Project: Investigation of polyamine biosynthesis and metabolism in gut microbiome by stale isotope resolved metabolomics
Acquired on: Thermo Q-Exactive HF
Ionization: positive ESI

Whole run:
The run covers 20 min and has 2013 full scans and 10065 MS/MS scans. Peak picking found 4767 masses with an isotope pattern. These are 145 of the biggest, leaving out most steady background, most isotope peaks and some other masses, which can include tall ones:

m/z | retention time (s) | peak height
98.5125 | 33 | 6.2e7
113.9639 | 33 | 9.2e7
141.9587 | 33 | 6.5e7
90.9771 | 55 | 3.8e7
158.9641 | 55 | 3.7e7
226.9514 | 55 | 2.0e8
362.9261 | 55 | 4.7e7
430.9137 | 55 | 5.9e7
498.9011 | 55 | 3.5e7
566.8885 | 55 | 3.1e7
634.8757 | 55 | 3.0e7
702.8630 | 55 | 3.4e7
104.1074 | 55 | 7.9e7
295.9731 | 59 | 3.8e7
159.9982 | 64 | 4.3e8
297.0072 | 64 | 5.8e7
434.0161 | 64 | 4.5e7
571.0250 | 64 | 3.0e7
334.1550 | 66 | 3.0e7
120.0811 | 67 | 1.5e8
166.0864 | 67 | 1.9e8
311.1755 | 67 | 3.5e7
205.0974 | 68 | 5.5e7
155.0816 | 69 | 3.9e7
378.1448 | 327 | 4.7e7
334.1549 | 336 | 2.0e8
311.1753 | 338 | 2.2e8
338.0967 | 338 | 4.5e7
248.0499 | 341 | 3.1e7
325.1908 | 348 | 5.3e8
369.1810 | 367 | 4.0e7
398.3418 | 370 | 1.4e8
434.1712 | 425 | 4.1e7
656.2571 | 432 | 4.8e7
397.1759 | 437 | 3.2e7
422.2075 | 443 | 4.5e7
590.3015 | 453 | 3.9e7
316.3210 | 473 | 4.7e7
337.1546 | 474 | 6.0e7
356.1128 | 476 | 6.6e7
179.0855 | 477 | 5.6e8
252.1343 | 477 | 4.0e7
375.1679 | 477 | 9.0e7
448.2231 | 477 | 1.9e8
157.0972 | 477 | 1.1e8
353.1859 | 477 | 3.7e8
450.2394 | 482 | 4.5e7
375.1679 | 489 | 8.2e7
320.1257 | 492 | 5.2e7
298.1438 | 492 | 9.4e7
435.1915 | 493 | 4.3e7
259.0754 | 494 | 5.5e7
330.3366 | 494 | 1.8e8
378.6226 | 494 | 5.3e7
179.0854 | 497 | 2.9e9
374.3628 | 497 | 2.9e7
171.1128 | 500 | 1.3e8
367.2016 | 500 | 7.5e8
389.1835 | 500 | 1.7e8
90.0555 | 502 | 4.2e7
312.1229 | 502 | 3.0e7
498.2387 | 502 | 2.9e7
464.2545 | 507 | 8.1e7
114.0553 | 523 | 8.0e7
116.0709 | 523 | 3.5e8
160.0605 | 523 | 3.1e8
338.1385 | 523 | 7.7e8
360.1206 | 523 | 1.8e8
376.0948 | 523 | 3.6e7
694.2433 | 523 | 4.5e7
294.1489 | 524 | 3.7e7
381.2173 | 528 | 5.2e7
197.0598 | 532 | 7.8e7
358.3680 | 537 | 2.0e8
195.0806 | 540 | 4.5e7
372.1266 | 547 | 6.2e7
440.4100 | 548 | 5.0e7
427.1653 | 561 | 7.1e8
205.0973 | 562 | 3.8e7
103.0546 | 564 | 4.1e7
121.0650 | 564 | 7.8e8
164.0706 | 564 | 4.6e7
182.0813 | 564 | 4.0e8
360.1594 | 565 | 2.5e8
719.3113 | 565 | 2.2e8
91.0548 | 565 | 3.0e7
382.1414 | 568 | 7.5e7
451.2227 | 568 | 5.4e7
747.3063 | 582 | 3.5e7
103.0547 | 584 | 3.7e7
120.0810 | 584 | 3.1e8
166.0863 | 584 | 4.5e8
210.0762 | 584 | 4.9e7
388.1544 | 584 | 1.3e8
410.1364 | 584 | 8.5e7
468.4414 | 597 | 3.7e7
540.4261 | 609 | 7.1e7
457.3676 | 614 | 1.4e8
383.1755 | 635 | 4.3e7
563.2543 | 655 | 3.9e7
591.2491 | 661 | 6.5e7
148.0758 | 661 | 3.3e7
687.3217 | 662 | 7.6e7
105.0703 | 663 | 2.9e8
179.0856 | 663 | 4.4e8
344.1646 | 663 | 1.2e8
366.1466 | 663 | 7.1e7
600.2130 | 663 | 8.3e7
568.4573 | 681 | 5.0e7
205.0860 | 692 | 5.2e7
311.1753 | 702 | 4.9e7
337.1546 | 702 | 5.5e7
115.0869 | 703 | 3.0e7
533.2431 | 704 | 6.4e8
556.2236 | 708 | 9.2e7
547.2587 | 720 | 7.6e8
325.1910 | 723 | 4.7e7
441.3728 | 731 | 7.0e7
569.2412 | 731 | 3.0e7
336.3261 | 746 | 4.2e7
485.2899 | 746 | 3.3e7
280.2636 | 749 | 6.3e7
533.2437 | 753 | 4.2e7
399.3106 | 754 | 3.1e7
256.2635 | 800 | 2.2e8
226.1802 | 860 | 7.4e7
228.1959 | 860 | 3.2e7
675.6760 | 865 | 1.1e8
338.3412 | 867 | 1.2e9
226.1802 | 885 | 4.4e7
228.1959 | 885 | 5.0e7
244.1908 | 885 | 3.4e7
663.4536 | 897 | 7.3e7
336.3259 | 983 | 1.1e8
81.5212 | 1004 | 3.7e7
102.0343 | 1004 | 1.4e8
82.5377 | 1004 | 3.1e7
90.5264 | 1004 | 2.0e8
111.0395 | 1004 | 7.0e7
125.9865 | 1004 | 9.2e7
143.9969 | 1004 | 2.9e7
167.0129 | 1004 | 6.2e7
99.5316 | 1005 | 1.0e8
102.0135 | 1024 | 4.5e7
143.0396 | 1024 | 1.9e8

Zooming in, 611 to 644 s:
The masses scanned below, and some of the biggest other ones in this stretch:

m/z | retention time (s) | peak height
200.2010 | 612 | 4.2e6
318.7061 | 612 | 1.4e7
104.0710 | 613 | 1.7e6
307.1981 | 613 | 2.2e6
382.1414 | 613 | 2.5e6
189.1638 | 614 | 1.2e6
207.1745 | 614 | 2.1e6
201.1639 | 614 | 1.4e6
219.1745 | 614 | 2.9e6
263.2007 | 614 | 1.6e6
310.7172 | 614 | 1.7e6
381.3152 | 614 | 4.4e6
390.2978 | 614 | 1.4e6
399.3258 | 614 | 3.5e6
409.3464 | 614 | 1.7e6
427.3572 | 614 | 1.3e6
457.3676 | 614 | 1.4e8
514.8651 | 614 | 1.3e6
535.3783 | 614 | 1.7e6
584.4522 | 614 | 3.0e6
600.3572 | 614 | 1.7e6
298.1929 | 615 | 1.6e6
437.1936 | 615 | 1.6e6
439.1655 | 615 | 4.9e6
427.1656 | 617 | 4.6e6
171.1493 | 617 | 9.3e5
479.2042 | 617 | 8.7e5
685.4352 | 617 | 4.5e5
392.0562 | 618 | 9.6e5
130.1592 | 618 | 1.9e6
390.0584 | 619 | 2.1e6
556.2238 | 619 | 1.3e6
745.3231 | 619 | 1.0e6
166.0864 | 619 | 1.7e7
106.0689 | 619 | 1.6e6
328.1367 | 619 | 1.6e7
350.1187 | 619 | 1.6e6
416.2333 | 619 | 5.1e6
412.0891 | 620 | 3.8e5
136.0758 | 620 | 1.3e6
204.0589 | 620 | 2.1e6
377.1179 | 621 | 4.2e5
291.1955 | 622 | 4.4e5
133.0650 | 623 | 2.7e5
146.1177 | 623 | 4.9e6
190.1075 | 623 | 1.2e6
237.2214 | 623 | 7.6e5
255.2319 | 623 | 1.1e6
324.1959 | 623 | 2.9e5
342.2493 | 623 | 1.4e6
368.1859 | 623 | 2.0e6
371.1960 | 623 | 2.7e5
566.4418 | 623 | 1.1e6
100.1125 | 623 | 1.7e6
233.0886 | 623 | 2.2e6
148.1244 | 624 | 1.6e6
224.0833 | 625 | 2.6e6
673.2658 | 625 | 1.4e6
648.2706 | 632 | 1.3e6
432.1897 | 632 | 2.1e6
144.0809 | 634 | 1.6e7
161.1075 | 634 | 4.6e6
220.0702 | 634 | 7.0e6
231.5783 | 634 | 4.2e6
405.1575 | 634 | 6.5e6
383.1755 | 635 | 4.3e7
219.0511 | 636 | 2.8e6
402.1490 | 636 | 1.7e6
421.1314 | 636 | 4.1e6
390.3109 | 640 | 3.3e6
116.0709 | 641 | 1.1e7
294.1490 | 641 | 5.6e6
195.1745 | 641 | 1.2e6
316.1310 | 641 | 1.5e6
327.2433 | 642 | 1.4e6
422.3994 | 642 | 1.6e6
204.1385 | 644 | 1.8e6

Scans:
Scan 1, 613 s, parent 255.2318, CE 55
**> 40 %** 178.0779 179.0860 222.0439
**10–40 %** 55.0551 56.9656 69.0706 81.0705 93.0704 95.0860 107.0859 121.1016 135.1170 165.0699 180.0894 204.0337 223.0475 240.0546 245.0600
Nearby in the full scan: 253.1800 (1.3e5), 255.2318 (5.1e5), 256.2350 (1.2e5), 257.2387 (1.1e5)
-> The ion is C16H31O2+. Some main peaks are unassigned, so the spectrum may be mixed.

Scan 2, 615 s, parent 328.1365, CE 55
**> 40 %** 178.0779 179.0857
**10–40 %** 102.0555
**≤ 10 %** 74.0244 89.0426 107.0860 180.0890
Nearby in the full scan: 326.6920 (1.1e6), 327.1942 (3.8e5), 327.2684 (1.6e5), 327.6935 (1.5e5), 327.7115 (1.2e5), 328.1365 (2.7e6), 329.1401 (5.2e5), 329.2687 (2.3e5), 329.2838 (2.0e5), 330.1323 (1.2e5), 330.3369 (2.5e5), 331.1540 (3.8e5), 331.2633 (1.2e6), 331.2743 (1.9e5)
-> Ion C19H22NO2S+, likely [M+H]+ of C19H21NO2S; structure open.
Peak assignments: 74.0244: C2H4NO2+; 89.0426: C4H9S+; 102.0555: C4H8NO2+; 107.0860: C8H11+; 178.0779: C14H10+•; 179.0857: C14H11+
Chance of each structure for C19H21NO2S [M+H]+: 9H-fluoren-9-ylmethyl N-(3-methylsulfanylpropyl)carbamate, CSCCCNC(=O)OCC1c2ccccc2-c2ccccc21 (in silico): 0.21; not listed: 0.79

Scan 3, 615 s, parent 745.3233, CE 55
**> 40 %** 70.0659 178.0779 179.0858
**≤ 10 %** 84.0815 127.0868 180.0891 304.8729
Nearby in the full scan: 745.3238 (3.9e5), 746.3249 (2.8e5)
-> Low-mass fragments fit 127.0868 C6H11N2O+, 84.0815 C5H10N+, 70.0659 C4H8N+.

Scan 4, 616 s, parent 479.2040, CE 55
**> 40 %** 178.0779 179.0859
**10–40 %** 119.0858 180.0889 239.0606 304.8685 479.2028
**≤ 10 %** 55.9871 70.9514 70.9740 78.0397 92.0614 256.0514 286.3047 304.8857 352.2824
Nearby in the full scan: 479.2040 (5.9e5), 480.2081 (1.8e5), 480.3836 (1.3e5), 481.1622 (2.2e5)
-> Low-mass fragments fit 119.0858 C9H11+.

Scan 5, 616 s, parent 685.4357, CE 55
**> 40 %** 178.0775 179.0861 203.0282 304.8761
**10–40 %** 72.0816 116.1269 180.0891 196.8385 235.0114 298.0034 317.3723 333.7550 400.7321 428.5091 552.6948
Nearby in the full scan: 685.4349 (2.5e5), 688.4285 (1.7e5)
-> The ion is C42H63NaO4P+. This ion alone may not settle the call. Some main peaks are unassigned, so the spectrum may be mixed.

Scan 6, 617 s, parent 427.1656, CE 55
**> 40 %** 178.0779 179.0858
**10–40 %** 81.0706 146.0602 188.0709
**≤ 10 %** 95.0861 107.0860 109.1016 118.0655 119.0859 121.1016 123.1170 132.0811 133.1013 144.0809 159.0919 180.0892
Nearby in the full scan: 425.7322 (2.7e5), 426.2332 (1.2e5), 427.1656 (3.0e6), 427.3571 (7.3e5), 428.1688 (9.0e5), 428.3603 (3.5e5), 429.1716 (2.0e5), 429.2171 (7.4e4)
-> Level 3: C26H22N2O4 | [M+H]+ | O=C(NC(Cc1c[nH]c2ccccc12)C(=O)O)OCC1c2ccccc2-c2ccccc21 or isomer.
Peak assignments: 118.0655: C8H8N+; 132.0811: C9H10N+; 144.0809: C10H10N+; 146.0602: C9H8NO+; 159.0919: C10H11N2+; 178.0779: C14H10+•; 179.0858: C14H11+; 188.0709: C11H10NO2+

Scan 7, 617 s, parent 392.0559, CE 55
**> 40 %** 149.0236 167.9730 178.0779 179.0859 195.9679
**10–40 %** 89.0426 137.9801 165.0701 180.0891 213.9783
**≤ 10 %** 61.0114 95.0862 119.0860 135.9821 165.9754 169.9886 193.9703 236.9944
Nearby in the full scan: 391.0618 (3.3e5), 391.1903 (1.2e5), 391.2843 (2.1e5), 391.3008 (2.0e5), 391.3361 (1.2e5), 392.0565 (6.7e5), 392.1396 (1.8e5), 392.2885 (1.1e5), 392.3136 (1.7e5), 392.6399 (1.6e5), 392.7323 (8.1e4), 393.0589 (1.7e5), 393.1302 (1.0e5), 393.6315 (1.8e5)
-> Formula candidates: C11H19N3NaO7S2+ 0.29. Low-mass fragments fit 149.0236 C8H5O3+, 119.0860 C9H11+, 95.0862 C7H11+. The spectrum may be mixed.

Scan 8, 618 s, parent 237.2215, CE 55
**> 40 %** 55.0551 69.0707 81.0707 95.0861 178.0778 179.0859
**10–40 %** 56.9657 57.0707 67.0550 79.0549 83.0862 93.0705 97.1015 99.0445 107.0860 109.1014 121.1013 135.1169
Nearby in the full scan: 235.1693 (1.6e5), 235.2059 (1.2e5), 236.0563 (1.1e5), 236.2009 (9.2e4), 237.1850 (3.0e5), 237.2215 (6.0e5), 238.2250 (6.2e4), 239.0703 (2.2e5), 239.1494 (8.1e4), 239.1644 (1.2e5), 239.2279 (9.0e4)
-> The ion is C16H29O+.
Peak assignments: 55.0551: C4H7+; 57.0707: C4H9+; 67.0550: C5H7+; 69.0707: C5H9+; 79.0549: C6H7+; 81.0707: C6H9+; 83.0862: C6H11+; 93.0705: C7H9+; 95.0861: C7H11+; 97.1015: C7H13+; 107.0860: C8H11+; 109.1014: C8H13+; 121.1013: C9H13+; 135.1169: C10H15+

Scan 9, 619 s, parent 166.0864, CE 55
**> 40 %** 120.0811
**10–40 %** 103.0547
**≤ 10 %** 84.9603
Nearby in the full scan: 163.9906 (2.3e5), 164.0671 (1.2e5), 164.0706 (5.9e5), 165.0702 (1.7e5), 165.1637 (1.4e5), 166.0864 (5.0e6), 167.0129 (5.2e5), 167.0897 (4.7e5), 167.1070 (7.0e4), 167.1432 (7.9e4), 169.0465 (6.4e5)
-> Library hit: Phenylalanine; C9H11NO2; [M+H]+; NC(Cc1ccccc1)C(=O)O.
Peak assignments: 103.0547: C8H7+; 120.0811: C8H10N+

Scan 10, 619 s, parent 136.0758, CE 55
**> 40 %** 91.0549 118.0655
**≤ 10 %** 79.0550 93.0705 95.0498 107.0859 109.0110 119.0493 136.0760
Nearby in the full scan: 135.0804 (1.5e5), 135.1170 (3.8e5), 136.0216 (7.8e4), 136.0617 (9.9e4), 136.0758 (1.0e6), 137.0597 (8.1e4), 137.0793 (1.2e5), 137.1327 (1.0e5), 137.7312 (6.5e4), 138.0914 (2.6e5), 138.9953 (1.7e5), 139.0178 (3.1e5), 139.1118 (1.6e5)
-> The ion is C8H10NO+.
Peak assignments: 79.0550: C6H7+; 91.0549: C7H7+; 93.0705: C7H9+; 95.0498: C6H7O+; 118.0655: C8H8N+; 119.0493: C8H7O+; 136.0760: C8H10NO+ precursor

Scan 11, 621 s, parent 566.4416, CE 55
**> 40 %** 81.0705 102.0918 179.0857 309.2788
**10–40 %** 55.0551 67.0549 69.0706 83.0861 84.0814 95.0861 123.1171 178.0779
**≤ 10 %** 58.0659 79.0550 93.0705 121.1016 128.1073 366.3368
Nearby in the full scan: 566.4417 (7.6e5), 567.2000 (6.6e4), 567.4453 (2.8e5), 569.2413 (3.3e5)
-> Ion C33H60NO6+, likely [M+H]+ of C33H59NO6; structure open.
Peak assignments: 55.0551: C4H7+; 58.0659: C3H8N+; 67.0549: C5H7+; 69.0706: C5H9+; 79.0550: C6H7+; 81.0705: C6H9+; 83.0861: C6H11+; 84.0814: C5H10N+; 93.0705: C7H9+; 95.0861: C7H11+; 102.0918: C5H12NO+; 121.1016: C9H13+; 123.1171: C9H15+; 128.1073: C7H14NO+; 178.0779: C14H10+•; 179.0857: C14H11+
Chance of each structure for C33H59NO6 [M+H]+: CCCCCCCCC=CCCCCCCCC(=O)OCCN1C(C)(C)CC(OC(=O)CCC(=O)O)CC1(C)C (in silico): 0.12; not listed: 0.88

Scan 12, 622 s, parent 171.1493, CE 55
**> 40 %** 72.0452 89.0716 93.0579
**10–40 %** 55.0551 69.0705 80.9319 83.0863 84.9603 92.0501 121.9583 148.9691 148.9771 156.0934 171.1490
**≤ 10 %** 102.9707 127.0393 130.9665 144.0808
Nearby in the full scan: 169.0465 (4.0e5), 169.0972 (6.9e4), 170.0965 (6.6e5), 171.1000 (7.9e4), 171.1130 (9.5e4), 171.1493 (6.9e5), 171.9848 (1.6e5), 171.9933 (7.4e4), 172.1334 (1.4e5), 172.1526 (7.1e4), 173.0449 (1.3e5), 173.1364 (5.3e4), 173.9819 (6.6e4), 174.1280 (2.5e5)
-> The ion is C9H19N2O+.
Peak assignments: 55.0551: C4H7+; 69.0705: C5H9+; 72.0452: C3H6NO+; 83.0863: C6H11+; 89.0716: C3H9N2O+; 92.0501: C6H6N+; 93.0579: C6H7N+•; 171.1490: C9H19N2O+ precursor
Chance of each structure for C9H18N2O [M+H]+: 3-Cyclohexyl-1,1-dimethylurea, CN(C)C(=O)NC1CCCCC1: 0.20; not listed: 0.80

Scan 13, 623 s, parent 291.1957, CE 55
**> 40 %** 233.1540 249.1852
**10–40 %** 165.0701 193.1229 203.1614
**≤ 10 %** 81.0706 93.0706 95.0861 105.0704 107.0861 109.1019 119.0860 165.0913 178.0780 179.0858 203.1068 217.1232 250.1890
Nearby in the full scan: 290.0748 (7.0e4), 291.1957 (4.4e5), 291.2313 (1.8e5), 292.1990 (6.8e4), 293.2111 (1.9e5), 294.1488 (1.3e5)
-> The ion is C18H27O3+.
Peak assignments: 81.0706: C6H9+; 93.0706: C7H9+; 95.0861: C7H11+; 105.0704: C8H9+; 107.0861: C8H11+; 109.1019: C8H13+; 119.0860: C9H11+; 165.0913: C10H13O2+; 193.1229: C12H17O2+; 203.1068: C13H15O2+; 217.1232: C14H17O2+; 233.1540: C15H21O2+; 249.1852: C16H25O2+

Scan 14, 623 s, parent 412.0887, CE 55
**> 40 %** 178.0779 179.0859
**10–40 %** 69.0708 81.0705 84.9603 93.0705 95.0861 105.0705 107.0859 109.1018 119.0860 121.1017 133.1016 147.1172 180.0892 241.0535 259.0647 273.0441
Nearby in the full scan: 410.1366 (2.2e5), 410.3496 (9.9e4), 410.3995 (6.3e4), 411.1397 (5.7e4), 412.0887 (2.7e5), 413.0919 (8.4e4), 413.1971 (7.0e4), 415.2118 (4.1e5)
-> Formula candidates: C21H19ClN3O2S+ 0.11. Low-mass fragments fit 147.1172 C11H15+, 133.1016 C10H13+, 121.1017 C9H13+, 119.0860 C9H11+, 109.1018 C8H13+, 107.0859 C8H11+, 105.0705 C8H9+, 95.0861 C7H11+, 93.0705 C7H9+, 81.0705 C6H9+.

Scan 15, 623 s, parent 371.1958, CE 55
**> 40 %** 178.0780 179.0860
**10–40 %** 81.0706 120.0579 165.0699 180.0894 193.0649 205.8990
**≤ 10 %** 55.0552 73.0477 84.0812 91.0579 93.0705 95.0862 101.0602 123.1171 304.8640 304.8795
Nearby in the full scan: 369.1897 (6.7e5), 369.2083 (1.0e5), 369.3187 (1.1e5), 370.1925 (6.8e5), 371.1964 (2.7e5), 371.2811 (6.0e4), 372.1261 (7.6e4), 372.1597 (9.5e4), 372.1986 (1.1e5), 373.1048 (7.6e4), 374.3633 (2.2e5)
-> Ion C21H27N2O4+, likely [M+NH4]+ of C21H23NO4; structure open.
Peak assignments: 55.0552: C4H7+; 81.0706: C6H9+; 84.0812: C5H10N+; 93.0705: C7H9+; 95.0862: C7H11+; 101.0602: C5H9O2+; 120.0579: C8H8O+•; 123.1171: C9H15+; 165.0699: C13H9+; 178.0780: C14H10+•; 179.0860: C14H11+; 193.0649: C14H9O+
Chance of each structure for C21H23NO4 [M+NH4]+: Fmoc-L-leucine, CC(C)CC(NC(=O)OCC1c2ccccc2-c2ccccc21)C(=O)O: 0.19; FMOC-L-Isoleucine, CCC(C)C(NC(=O)OCC1c2ccccc2-c2ccccc21)C(=O)O: 0.14; Fmoc-N-Me-Val-OH, CC(C)C(C(=O)O)N(C)C(=O)OCC1c2ccccc2-c2ccccc21: 0.05; CCCC(C(=O)O)N(C)C(=O)OCC1c2ccccc2-c2ccccc21: 0.04; not listed: 0.58

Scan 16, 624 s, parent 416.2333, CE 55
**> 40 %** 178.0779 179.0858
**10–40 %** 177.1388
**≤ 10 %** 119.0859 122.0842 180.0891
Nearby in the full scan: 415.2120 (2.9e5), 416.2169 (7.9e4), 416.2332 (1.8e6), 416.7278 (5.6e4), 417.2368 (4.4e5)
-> Formula C26H29N3O2 ([M+H]+), rings plus double bonds: 14. No structure assigned.
Peak assignments: 119.0859: C9H11+; 177.1388: C11H17N2+; 178.0779: C14H10+•; 179.0858: C14H11+

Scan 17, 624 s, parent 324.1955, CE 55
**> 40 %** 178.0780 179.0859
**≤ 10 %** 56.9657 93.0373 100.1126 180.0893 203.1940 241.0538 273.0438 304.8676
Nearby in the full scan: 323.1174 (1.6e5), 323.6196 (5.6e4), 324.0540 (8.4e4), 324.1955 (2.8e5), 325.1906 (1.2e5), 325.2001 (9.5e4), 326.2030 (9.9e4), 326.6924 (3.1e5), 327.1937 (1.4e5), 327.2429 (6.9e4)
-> The ion is C21H26NO2+.
Peak assignments: 100.1126: C6H14N+; 178.0780: C14H10+•; 179.0859: C14H11+

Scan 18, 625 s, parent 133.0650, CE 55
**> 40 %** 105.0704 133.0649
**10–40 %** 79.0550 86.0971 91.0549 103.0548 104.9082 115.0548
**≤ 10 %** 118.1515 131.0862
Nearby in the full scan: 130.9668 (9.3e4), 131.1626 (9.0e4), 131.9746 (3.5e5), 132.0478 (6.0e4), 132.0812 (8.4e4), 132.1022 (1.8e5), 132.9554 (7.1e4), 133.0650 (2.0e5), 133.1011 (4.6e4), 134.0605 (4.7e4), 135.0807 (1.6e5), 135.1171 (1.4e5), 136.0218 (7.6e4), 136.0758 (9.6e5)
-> Mass differences fit H2O to 115.0548, CO to 105.0704, CH2O to 103.0548, C2H2O to 91.0549. Low-mass fragments fit 115.0548 C9H7+, 105.0704 C8H9+, 103.0548 C8H7+, 91.0549 C7H7+, 86.0971 C5H12N+, 79.0550 C6H7+.

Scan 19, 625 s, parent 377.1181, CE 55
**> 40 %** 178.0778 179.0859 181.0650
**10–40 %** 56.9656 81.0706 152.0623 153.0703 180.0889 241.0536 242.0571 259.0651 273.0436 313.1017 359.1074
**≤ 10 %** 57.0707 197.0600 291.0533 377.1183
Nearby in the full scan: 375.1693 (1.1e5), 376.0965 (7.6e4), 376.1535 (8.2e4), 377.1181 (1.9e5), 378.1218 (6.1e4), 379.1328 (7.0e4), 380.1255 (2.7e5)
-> Low-mass fragments fit 81.0706 C6H9+.

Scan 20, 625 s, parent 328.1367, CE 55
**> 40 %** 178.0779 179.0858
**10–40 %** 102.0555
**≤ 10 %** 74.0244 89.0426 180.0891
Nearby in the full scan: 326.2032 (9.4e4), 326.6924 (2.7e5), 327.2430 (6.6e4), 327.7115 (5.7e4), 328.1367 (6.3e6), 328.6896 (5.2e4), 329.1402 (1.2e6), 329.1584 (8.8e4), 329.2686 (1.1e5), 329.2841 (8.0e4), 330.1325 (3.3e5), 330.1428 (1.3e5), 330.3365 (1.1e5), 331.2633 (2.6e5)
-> Ion C19H22NO2S+, likely [M+H]+ of C19H21NO2S; structure open.
Peak assignments: 74.0244: C2H4NO2+; 89.0426: C4H9S+; 102.0555: C4H8NO2+; 178.0779: C14H10+•; 179.0858: C14H11+
Chance of each structure for C19H21NO2S [M+H]+: 9H-fluoren-9-ylmethyl N-(3-methylsulfanylpropyl)carbamate, CSCCCNC(=O)OCC1c2ccccc2-c2ccccc21 (in silico): 0.21; not listed: 0.79

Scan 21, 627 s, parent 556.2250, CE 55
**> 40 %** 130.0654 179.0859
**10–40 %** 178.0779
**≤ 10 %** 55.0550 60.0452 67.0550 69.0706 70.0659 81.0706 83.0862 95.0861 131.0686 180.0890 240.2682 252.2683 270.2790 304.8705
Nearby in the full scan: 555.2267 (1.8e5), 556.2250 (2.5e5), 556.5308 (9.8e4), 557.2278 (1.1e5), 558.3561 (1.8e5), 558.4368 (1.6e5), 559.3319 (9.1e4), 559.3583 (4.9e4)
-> Best ion formula, uncertain: C35H30N3O4+.
Peak assignments: 55.0550: C4H7+; 60.0452: C2H6NO+; 67.0550: C5H7+; 69.0706: C5H9+; 70.0659: C4H8N+; 81.0706: C6H9+; 83.0862: C6H11+; 95.0861: C7H11+; 130.0654: C9H8N+; 178.0779: C14H10+•; 179.0859: C14H11+

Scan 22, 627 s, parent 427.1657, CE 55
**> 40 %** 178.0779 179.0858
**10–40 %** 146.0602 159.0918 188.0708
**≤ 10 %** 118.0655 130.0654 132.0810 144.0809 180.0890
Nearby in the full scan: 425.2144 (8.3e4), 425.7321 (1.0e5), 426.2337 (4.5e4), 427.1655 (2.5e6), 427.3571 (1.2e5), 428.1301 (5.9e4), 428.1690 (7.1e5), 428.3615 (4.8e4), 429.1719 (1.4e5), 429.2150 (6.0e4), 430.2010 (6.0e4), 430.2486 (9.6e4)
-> Level 2: C26H22N2O4 | [M+H]+ | O=C(NC(Cc1c[nH]c2ccccc12)C(=O)O)OCC1c2ccccc2-c2ccccc21 No standard was run, so an isomer is possible.
Peak assignments: 118.0655: C8H8N+ (*c1c[nH]c2ccccc12); 130.0654: C9H8N+ indolylmethyl (quinolinium); 132.0810: C9H10N+ (*Cc1c[nH]c2ccccc12); 144.0809: C10H10N+; 146.0602: C9H8NO+; 159.0918: C10H11N2+ tryptophan immonium; 178.0779: C14H10+•; 179.0858: C14H11+ (*CC1c2ccccc2-c2ccccc21); 188.0708: C11H10NO2+ (*C(Cc1c[nH]c2ccccc12)C(=O)O)

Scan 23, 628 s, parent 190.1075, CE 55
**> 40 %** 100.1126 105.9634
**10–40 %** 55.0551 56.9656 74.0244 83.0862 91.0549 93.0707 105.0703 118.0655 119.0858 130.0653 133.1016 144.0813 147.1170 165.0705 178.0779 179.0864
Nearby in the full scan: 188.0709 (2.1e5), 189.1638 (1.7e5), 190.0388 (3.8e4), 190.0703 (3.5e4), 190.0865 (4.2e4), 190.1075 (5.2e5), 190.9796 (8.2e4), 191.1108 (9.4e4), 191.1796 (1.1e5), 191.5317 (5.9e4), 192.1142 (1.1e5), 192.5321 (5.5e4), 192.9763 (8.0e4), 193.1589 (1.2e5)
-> The ion is C8H16NO4+.

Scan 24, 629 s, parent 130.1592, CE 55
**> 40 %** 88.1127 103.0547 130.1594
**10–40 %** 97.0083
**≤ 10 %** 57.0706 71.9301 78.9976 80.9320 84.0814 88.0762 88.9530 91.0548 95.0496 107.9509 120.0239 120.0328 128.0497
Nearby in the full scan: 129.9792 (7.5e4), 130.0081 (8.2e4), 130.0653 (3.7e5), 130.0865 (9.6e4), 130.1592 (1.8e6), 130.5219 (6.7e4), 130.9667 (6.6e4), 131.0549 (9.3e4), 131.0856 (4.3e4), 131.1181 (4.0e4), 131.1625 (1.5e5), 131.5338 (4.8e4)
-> Best ion formula, uncertain: C8H20N+. Class: Organonitrogen compounds.
Peak assignments: 57.0706: C4H9+; 88.1127: C5H14N+; 130.1594: C8H20N+ precursor

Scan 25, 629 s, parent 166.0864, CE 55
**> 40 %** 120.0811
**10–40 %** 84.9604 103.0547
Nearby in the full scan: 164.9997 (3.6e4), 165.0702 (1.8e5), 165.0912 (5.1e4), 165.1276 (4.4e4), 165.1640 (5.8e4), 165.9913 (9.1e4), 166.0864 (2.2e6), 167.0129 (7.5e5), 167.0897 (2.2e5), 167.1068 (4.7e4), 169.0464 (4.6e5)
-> C9H11NO2, seen as [M+H]+. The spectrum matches Phenylalanine, NC(Cc1ccccc1)C(=O)O (MSI level 2).
Peak assignments: 103.0547: C8H7+; 120.0811: C8H10N+

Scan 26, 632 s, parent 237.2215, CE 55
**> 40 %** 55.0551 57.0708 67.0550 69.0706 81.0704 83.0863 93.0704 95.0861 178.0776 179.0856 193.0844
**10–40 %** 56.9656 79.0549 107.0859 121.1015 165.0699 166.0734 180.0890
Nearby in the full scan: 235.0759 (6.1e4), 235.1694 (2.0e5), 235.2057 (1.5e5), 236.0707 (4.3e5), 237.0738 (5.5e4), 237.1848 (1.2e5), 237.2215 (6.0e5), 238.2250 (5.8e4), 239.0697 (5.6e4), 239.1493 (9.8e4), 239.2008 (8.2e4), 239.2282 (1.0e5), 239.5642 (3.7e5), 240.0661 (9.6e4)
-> The ion is C16H29O+.
Peak assignments: 55.0551: C4H7+; 57.0708: C4H9+; 67.0550: C5H7+; 69.0706: C5H9+; 79.0549: C6H7+; 81.0704: C6H9+; 83.0863: C6H11+; 93.0704: C7H9+; 95.0861: C7H11+; 107.0859: C8H11+; 121.1015: C9H13+

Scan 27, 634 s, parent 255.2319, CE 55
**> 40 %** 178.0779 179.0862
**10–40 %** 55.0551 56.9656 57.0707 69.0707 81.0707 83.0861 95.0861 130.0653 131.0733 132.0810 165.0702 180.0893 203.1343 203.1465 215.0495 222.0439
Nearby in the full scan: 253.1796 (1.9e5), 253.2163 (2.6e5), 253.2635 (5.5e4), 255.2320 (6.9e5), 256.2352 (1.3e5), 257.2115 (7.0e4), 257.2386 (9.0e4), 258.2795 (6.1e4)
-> The ion is C16H31O2+. Some main peaks are unassigned, so the spectrum may be mixed.

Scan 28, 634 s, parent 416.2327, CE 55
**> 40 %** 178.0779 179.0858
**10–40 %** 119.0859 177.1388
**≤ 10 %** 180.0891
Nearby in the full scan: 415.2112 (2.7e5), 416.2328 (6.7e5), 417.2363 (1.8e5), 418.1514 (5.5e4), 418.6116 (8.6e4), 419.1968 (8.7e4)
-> Low-mass fragments fit 119.0859 C9H11+.

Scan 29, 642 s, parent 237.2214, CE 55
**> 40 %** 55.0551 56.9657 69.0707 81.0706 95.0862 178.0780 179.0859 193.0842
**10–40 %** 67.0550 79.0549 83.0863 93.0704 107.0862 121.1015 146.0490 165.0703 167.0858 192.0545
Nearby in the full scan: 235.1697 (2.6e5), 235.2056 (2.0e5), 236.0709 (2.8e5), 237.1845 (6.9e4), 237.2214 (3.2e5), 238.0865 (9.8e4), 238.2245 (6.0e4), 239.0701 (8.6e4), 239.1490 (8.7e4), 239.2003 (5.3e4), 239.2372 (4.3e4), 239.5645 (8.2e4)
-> The ion is C16H29O+. Some main peaks are unassigned, so the spectrum may be mixed.

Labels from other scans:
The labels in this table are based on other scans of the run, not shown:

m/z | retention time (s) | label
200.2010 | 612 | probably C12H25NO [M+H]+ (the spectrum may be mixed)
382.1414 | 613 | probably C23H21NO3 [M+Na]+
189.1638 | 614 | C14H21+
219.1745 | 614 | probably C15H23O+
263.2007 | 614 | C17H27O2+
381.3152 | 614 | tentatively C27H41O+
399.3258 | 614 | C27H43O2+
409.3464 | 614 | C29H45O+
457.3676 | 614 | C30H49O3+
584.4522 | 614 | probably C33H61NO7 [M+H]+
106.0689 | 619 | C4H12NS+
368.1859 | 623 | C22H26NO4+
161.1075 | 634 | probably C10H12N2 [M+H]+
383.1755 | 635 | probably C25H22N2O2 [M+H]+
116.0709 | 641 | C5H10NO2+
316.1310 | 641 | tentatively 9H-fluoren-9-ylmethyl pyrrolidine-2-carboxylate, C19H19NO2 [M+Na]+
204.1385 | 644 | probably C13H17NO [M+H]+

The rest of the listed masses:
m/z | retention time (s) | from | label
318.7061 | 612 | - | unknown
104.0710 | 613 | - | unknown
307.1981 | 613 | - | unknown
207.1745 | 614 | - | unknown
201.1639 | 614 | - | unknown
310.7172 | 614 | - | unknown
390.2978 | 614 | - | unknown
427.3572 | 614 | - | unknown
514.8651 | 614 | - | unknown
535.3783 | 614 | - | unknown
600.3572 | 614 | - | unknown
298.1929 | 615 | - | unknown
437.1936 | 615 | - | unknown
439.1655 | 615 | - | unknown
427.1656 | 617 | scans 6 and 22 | putatively O=C(NC(Cc1c[nH]c2ccccc12)C(=O)O)OCC1c2ccccc2-c2ccccc21, C26H22N2O4 [M+H]+
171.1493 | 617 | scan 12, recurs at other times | C9H19N2O+ (perhaps background, or a peak's tail)
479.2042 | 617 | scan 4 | unknown
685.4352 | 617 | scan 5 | probably C42H63NaO4P+ (the spectrum may be mixed)
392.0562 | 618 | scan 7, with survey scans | probably an isotope peak of 390.0584
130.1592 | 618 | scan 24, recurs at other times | tentatively C8H20N+ (perhaps background, or a peak's tail)
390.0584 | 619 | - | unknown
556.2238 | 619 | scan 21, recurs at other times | tentatively C35H30N3O4+ (perhaps background, or a peak's tail)
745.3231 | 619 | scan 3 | unknown
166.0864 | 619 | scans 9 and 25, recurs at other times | putatively Phenylalanine, C9H11NO2 [M+H]+ (perhaps background, or a peak's tail)
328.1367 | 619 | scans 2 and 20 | probably C19H21NO2S [M+H]+
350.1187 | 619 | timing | probably [M+Na]+ of the molecule that gives 328.1367 (C19H21NO2S)
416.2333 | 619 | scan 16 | probably C26H29N3O2 [M+H]+
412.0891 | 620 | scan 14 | unknown
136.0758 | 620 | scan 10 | C8H10NO+
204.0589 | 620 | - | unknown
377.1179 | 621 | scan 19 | unknown
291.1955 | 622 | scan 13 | C18H27O3+
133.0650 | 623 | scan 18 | unknown
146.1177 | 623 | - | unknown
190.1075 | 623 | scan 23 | probably C8H16NO4+
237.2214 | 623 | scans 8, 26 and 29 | C16H29O+
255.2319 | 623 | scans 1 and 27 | probably C16H31O2+ (the spectrum may be mixed)
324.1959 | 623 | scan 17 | C21H26NO2+
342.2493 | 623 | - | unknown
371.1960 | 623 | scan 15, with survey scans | probably an isotope peak of 370.1926, and not the ion that its scan alone suggests
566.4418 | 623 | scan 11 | probably C33H59NO6 [M+H]+
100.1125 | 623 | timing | probably an in-source fragment of the molecule that gives 190.1075 (C8H16NO4+)
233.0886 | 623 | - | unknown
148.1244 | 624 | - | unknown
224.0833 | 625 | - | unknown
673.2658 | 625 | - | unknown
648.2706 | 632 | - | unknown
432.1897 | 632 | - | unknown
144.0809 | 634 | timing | probably [M+H-NH3]+ of the molecule that gives 161.1075 (C10H12N2)
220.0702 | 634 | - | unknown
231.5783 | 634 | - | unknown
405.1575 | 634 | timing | probably [M+Na]+ of the molecule that gives 383.1755 (C25H22N2O2)
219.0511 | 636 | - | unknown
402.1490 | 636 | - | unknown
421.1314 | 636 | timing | probably [M+K]+ of the molecule that gives 383.1755 (C25H22N2O2)
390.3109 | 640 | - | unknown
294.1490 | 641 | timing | probably [M+H]+ of the molecule that gives 316.1310 (C19H19NO2)
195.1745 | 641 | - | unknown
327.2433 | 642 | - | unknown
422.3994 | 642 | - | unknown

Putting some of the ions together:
- At 619 s, 2 masses probably come from one molecule, C19H21NO2S: 328.1367 [M+H]+ and 350.1187 [M+Na]+.
- At 634 s, 2 masses probably come from one molecule, C10H12N2: 161.1075 [M+H]+ and 144.0809 [M+H-NH3]+.
- At 635 s, 3 masses probably come from one molecule, C25H22N2O2: 383.1755 [M+H]+, 405.1575 [M+Na]+ and 421.1314 [M+K]+.
- At 641 s, 2 masses probably come from one molecule, tentatively 9H-fluoren-9-ylmethyl pyrrolidine-2-carboxylate (C19H19NO2): 316.1310 [M+Na]+ and 294.1490 [M+H]+.